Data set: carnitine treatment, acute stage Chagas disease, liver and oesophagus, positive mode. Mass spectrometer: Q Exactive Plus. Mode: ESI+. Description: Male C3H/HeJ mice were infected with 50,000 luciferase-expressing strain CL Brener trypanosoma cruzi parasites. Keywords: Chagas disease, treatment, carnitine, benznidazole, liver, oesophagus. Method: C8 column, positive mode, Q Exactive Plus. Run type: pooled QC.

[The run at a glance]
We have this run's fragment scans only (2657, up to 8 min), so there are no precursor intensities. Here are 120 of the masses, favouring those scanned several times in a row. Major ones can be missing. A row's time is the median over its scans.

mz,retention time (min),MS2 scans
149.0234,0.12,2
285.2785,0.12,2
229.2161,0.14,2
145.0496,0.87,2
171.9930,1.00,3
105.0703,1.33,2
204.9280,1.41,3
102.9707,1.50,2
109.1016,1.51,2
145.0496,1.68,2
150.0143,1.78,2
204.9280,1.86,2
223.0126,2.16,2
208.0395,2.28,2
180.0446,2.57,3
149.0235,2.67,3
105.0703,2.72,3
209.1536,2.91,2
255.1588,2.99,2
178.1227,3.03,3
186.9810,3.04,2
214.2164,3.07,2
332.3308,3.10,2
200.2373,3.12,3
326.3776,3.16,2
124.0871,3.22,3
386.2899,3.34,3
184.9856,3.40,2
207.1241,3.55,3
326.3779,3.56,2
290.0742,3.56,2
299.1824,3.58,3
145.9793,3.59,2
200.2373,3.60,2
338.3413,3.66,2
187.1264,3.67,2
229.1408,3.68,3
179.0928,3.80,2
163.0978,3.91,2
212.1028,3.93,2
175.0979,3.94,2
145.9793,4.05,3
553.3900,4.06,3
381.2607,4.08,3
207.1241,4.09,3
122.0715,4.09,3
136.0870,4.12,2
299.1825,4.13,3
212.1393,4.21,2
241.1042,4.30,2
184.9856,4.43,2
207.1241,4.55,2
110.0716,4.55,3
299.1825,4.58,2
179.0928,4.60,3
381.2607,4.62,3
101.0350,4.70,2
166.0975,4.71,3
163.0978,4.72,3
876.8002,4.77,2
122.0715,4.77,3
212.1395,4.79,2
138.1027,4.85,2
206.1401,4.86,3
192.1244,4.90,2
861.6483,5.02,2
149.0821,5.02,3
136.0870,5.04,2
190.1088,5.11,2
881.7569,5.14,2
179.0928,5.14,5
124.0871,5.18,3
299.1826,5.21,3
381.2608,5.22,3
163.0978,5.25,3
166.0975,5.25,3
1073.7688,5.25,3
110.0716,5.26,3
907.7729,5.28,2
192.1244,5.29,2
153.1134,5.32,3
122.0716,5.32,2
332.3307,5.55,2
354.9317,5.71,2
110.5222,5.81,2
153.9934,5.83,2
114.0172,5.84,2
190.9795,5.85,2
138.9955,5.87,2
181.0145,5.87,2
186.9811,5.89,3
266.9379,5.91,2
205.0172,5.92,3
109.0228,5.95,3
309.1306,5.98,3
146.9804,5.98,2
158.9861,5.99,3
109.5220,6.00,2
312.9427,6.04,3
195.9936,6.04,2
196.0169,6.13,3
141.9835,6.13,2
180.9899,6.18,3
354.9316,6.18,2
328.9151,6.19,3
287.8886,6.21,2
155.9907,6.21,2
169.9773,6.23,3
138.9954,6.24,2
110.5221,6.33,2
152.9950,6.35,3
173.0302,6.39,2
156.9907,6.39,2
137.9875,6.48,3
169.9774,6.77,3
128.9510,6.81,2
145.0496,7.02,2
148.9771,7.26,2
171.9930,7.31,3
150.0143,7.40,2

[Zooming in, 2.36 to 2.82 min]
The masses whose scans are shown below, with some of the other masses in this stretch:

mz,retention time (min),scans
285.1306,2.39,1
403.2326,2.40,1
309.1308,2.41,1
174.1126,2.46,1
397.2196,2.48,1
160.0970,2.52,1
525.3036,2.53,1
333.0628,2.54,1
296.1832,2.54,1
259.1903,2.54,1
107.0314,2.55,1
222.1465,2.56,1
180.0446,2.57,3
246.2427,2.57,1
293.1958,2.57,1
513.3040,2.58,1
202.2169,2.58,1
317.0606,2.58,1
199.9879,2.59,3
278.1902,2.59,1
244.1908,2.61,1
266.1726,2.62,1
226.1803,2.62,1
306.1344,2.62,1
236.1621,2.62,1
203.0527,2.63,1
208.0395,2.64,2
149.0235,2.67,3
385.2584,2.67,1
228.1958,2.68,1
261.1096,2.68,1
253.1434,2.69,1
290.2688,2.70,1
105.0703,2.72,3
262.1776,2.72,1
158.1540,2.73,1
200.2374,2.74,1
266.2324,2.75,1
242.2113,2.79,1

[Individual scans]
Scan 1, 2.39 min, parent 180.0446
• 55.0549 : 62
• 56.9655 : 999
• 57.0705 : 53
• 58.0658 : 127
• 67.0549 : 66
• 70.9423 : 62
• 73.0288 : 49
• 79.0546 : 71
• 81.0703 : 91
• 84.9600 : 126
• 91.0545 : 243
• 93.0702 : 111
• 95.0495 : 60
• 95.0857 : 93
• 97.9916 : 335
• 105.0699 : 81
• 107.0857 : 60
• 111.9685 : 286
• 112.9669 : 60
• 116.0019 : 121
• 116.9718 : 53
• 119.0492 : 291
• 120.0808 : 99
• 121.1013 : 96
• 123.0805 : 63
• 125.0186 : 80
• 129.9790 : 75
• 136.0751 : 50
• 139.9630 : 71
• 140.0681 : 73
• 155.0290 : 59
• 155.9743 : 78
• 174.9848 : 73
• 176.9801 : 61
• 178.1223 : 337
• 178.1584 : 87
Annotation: Fragments with one fitting formula: 105.0699 C8H9+, 67.0549 C5H7+, 58.0658 C3H8N+, 57.0705 C4H9+, 55.0549 C4H7+.

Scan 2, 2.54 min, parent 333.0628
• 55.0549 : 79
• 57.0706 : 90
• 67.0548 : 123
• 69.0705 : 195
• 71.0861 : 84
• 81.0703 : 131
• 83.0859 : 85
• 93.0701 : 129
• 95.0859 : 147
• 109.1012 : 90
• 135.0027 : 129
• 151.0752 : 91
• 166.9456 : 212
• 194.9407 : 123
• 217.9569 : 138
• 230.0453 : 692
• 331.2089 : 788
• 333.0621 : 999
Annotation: Fragments with one fitting formula: 109.1012 C8H13+, 95.0859 C7H11+, 93.0701 C7H9+, 83.0859 C6H11+, 81.0703 C6H9+, 71.0861 C5H11+, 69.0705 C5H9+, 67.0548 C5H7+, 57.0706 C4H9+, 55.0549 C4H7+.

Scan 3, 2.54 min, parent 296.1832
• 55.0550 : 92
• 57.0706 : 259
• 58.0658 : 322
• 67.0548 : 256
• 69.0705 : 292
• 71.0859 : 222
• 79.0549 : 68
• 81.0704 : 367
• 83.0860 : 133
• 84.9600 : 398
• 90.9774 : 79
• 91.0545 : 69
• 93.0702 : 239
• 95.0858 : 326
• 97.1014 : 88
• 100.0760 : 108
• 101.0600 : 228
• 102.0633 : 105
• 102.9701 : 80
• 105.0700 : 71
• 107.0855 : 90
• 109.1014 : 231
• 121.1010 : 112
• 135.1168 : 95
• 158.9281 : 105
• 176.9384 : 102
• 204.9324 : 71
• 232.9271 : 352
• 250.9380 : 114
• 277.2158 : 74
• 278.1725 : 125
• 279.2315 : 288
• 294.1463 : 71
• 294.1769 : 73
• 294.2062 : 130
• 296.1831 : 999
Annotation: Composition C14H27NNaO4+; not identified further. Another ion of the same compound would help confirm this.
Peaks: 296.1831 C14H27NNaO4+ precursor; 278.1725 C14H25NNaO3+ (H2O lost); 135.1168 C10H15+; 121.1010 C9H13+; 109.1014 C8H13+; 107.0855 C8H11+; 105.0700 C8H9+; 101.0600 C5H9O2+; 100.0760 C5H10NO+; 97.1014 C7H13+; 95.0858 C7H11+; 93.0702 C7H9+; 91.0545 C7H7+; 83.0860 C6H11+; 81.0704 C6H9+; 79.0549 C6H7+; 71.0859 C5H11+; 69.0705 C5H9+; 67.0548 C5H7+; 58.0658 C3H8N+; 57.0706 C4H9+; 55.0550 C4H7+

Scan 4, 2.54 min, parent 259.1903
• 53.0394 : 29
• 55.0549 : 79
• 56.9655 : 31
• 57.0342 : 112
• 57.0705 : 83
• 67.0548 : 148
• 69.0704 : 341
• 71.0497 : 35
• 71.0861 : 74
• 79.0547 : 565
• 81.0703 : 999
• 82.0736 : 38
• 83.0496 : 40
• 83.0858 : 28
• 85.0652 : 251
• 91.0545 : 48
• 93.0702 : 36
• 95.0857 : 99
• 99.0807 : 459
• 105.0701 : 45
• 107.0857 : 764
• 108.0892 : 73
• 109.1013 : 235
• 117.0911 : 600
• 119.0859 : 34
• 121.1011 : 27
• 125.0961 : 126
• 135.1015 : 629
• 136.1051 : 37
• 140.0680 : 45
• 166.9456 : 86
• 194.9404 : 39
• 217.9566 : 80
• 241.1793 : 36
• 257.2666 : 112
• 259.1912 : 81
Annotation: Ion C14H27O4+, likely [M+H]+ of C14H26O4; structure open.
Peaks: 259.1912 C14H27O4+ precursor; 135.1015 C6H15O3+; 125.0961 C8H13O+; 117.0911 C6H13O2+; 109.1013 C8H13+; 107.0857 C8H11+; 105.0701 C8H9+; 99.0807 C6H11O+; 95.0857 C7H11+; 91.0545 C7H7+; 85.0652 C5H9O+; 83.0496 C5H7O+; 81.0703 C6H9+; 79.0547 C6H7+; 71.0861 C5H11+; 69.0704 C5H9+; 67.0548 C5H7+; 57.0705 C4H9+; 57.0342 C3H5O+; 55.0549 C4H7+

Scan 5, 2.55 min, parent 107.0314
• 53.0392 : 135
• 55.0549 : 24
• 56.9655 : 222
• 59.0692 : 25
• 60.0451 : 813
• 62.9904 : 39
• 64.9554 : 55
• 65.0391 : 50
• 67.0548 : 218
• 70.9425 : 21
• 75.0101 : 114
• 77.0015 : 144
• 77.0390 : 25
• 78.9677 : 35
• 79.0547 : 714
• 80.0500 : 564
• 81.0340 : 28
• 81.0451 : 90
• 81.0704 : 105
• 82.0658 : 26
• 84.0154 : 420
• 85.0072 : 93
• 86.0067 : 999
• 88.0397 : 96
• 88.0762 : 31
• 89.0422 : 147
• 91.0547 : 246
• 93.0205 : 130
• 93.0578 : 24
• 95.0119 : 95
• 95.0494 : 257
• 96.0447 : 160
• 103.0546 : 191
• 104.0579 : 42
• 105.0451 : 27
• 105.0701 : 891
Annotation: No confident match or formula.

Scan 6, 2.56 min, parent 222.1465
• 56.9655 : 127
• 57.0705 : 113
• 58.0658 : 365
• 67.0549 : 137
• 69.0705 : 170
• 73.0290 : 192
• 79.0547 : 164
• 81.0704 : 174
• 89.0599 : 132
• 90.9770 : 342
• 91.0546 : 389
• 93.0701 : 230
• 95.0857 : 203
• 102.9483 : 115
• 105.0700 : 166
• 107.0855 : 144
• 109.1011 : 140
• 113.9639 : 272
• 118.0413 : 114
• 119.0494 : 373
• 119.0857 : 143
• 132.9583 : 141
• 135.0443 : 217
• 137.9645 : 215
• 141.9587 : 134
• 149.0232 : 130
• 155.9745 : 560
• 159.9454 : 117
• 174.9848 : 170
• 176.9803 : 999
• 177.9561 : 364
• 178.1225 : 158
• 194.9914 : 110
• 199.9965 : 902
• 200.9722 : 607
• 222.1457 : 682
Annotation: Tentative composition C11H21NNaO2+. Another ion of the same compound would help confirm this.

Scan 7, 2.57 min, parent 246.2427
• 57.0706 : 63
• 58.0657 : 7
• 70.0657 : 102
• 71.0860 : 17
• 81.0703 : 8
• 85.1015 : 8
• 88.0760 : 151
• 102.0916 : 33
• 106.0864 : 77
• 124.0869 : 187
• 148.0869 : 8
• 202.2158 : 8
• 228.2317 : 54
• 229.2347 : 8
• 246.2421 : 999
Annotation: Composition C14H32NO2+; not identified further. Likely class: Fatty Acyls.
Peaks: 246.2421 C14H32NO2+ precursor; 228.2317 C14H30NO+ (H2O lost); 202.2158 C12H28NO+ (C2H4O lost); 85.1015 C6H13+; 81.0703 C6H9+; 71.0860 C5H11+; 57.0706 C4H9+

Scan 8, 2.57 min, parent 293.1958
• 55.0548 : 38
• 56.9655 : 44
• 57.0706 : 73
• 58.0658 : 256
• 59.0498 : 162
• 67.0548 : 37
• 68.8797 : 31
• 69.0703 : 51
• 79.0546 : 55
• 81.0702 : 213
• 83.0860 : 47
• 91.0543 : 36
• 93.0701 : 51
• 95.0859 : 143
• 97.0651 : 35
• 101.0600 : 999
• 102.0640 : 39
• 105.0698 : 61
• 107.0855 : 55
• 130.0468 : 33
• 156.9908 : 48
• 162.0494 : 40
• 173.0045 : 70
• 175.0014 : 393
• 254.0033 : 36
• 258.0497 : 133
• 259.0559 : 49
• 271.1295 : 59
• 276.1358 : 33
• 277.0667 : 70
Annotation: Ion C14H29O6+, likely [M+H]+ of C14H28O6; structure open.
Peaks: 107.0855 C8H11+; 105.0698 C8H9+; 101.0600 C5H9O2+; 95.0859 C7H11+; 93.0701 C7H9+; 83.0860 C6H11+; 81.0702 C6H9+; 79.0546 C6H7+; 69.0703 C5H9+; 59.0498 C3H7O+; 57.0706 C4H9+

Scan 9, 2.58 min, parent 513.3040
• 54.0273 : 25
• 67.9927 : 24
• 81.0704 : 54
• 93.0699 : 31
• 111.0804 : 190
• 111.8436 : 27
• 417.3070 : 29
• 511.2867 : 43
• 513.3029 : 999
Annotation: Fragments with one fitting formula: 111.0804 C7H11O+, 93.0699 C7H9+, 81.0704 C6H9+.

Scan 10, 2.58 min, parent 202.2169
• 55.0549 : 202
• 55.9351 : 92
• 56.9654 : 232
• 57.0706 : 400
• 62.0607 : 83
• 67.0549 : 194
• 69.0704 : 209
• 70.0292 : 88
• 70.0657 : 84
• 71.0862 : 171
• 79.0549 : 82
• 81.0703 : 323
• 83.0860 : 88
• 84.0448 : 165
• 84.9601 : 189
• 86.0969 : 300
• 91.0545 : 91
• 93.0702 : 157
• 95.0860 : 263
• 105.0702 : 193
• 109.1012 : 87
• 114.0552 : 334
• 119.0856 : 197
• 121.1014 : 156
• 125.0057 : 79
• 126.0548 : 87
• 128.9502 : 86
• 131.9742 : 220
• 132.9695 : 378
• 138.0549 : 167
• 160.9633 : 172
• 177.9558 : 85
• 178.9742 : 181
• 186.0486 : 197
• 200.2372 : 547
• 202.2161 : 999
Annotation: Tentative composition C12H28NO+. A better scan would help confirm this.

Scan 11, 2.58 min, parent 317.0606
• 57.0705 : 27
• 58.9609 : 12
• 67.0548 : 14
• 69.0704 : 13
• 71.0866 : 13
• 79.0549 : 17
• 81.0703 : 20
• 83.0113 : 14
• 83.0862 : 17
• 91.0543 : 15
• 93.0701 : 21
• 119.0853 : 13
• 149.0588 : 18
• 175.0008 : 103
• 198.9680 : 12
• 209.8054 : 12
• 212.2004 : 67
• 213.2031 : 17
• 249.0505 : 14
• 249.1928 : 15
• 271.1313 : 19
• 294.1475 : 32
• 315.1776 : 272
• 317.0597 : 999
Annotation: Fragments with one fitting formula: 93.0701 C7H9+, 91.0543 C7H7+, 83.0862 C6H11+, 81.0703 C6H9+, 79.0549 C6H7+, 67.0548 C5H7+, 57.0705 C4H9+.

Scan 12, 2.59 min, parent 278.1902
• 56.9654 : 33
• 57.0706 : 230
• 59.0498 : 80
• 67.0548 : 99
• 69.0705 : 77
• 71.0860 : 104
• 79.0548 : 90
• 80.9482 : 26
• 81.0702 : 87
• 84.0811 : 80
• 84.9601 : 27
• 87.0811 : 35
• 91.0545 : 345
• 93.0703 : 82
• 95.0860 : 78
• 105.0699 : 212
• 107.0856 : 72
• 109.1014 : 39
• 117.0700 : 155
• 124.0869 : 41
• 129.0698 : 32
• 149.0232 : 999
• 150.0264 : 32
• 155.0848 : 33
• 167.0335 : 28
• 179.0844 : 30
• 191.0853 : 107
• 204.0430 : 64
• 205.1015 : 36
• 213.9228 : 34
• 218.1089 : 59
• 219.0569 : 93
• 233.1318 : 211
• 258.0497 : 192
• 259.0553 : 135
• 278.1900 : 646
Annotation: Composition C20H24N+; not identified further.
Peaks: 278.1900 C20H24N+ precursor; 233.1318 C18H17+ (C2H7N lost); 191.0853 C15H11+ (C5H13N lost); 117.0700 C9H9+; 107.0856 C8H11+; 105.0699 C8H9+; 95.0860 C7H11+; 93.0703 C7H9+; 91.0545 C7H7+; 84.0811 C5H10N+; 81.0702 C6H9+; 79.0548 C6H7+; 71.0860 C5H11+; 69.0705 C5H9+; 67.0548 C5H7+; 57.0706 C4H9+

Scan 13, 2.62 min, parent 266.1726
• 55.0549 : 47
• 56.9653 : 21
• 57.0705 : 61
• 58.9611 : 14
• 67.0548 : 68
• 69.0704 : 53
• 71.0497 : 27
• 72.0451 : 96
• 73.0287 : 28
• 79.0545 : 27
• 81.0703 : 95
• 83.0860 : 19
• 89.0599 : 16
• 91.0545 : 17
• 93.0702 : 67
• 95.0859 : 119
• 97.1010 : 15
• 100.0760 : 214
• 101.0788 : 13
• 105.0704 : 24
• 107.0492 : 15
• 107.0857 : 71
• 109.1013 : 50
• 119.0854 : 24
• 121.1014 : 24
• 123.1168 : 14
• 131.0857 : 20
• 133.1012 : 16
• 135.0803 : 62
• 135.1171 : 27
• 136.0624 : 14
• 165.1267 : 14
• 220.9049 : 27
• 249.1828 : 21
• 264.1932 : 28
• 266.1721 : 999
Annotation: Composition C13H25NNaO3+; not identified further. Another ion of the same compound would help confirm this.
Peaks: 266.1721 C13H25NNaO3+ precursor; 165.1267 C11H17O+; 135.1171 C10H15+; 135.0803 C9H11O+; 133.1012 C10H13+; 131.0857 C10H11+; 123.1168 C9H15+; 121.1014 C9H13+; 119.0854 C9H11+; 109.1013 C8H13+; 107.0857 C8H11+; 107.0492 C7H7O+; 105.0704 C8H9+; 100.0760 C5H10NO+; 97.1010 C7H13+; 95.0859 C7H11+; 93.0702 C7H9+; 91.0545 C7H7+; 83.0860 C6H11+; 81.0703 C6H9+; 79.0545 C6H7+; 73.0287 C3H5O2+; 72.0451 C3H6NO+; 71.0497 C4H7O+; 69.0704 C5H9+; 67.0548 C5H7+; 57.0705 C4H9+; 55.0549 C4H7+

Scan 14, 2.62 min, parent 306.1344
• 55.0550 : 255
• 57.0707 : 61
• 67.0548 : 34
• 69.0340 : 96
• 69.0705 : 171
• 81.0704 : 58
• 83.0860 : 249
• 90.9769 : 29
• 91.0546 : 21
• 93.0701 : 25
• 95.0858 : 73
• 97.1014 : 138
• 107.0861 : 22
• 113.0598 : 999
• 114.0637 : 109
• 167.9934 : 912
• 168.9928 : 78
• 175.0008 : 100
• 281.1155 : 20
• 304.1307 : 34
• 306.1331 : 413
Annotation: Tentative composition C16H20NO5+. Another ion of the same compound would help confirm this.
Peaks: 113.0598 C6H9O2+; 97.1014 C7H13+; 95.0858 C7H11+; 83.0860 C6H11+; 81.0704 C6H9+; 69.0705 C5H9+; 69.0340 C4H5O+; 57.0707 C4H9+; 55.0550 C4H7+

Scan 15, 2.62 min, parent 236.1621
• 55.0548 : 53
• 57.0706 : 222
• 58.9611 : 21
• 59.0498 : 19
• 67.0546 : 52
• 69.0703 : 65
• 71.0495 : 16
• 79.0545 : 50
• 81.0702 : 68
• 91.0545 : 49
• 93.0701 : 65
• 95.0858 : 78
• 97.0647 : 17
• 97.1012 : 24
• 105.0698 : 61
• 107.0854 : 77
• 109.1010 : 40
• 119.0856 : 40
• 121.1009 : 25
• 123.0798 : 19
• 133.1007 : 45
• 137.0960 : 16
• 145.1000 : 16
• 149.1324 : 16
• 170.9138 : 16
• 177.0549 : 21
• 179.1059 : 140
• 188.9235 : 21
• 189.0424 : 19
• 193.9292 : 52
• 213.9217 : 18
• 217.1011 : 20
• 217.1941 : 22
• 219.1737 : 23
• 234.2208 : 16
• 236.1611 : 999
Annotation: Composition C12H23NNaO2+; not identified further. Another ion of the same compound would help confirm this.
Peaks: 236.1611 C12H23NNaO2+ precursor; 149.1324 C11H17+; 137.0960 C9H13O+; 133.1007 C10H13+; 123.0798 C8H11O+; 121.1009 C9H13+; 119.0856 C9H11+; 109.1010 C8H13+; 107.0854 C8H11+; 105.0698 C8H9+; 97.1012 C7H13+; 97.0647 C6H9O+; 95.0858 C7H11+; 93.0701 C7H9+; 91.0545 C7H7+; 81.0702 C6H9+; 79.0545 C6H7+; 71.0495 C4H7O+; 69.0703 C5H9+; 67.0546 C5H7+; 59.0498 C3H7O+; 57.0706 C4H9+; 55.0548 C4H7+

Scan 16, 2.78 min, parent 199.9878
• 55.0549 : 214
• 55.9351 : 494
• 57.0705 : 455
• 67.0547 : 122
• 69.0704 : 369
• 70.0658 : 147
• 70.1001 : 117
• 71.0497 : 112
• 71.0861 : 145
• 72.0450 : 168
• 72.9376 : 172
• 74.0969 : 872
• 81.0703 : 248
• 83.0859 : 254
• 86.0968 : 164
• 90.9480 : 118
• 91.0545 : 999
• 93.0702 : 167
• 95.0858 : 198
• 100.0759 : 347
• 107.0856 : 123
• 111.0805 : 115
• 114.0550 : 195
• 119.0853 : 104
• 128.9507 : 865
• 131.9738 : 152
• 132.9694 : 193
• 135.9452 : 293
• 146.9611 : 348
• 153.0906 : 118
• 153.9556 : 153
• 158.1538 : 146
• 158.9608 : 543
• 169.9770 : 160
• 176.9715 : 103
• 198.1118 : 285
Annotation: Probably not a sample metabolite as such: iron adduct ion, FeC5H8N2O3+.

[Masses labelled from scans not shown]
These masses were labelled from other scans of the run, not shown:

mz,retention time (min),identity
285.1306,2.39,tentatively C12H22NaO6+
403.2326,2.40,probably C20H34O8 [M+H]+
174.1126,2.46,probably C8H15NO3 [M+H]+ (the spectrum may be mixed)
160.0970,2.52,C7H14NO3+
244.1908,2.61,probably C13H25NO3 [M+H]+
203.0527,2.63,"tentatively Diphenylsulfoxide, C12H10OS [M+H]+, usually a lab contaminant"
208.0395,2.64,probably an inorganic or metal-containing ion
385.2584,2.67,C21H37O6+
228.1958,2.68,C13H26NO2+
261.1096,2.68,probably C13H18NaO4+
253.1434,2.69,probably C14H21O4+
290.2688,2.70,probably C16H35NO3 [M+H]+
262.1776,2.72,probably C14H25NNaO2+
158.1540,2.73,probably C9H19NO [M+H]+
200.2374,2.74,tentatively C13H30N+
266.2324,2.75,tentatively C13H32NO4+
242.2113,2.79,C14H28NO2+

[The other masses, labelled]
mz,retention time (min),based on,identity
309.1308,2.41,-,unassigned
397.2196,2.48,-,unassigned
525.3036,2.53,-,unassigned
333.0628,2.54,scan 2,unassigned
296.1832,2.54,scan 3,probably C14H27NNaO4+
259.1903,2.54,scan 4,probably C14H26O4 [M+H]+
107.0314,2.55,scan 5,unassigned
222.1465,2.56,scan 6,tentatively C11H21NNaO2+
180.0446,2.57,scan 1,unassigned
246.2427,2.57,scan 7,C14H32NO2+
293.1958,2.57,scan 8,probably C14H28O6 [M+H]+
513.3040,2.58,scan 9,unassigned
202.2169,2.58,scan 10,tentatively C12H28NO+
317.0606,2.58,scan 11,unassigned
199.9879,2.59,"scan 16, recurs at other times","probably an iron adduct ion (perhaps background, or a peak's tail)"
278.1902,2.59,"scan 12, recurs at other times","C20H24N+ (perhaps background, or a peak's tail)"
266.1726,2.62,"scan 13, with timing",probably [M+Na]+ of the molecule that gives 244.1908 (C13H25NO3)
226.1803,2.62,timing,probably [M+H-H2O]+ of the molecule that gives 244.1908 (C13H25NO3)
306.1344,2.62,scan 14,tentatively C16H20NO5+
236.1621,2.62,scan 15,probably C12H23NNaO2+
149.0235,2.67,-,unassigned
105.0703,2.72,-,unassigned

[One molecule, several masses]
- At 2.61 min, 3 masses probably come from one molecule, C13H25NO3: 244.1908 [M+H]+, 266.1726 [M+Na]+ and 226.1803 [M+H-H2O]+.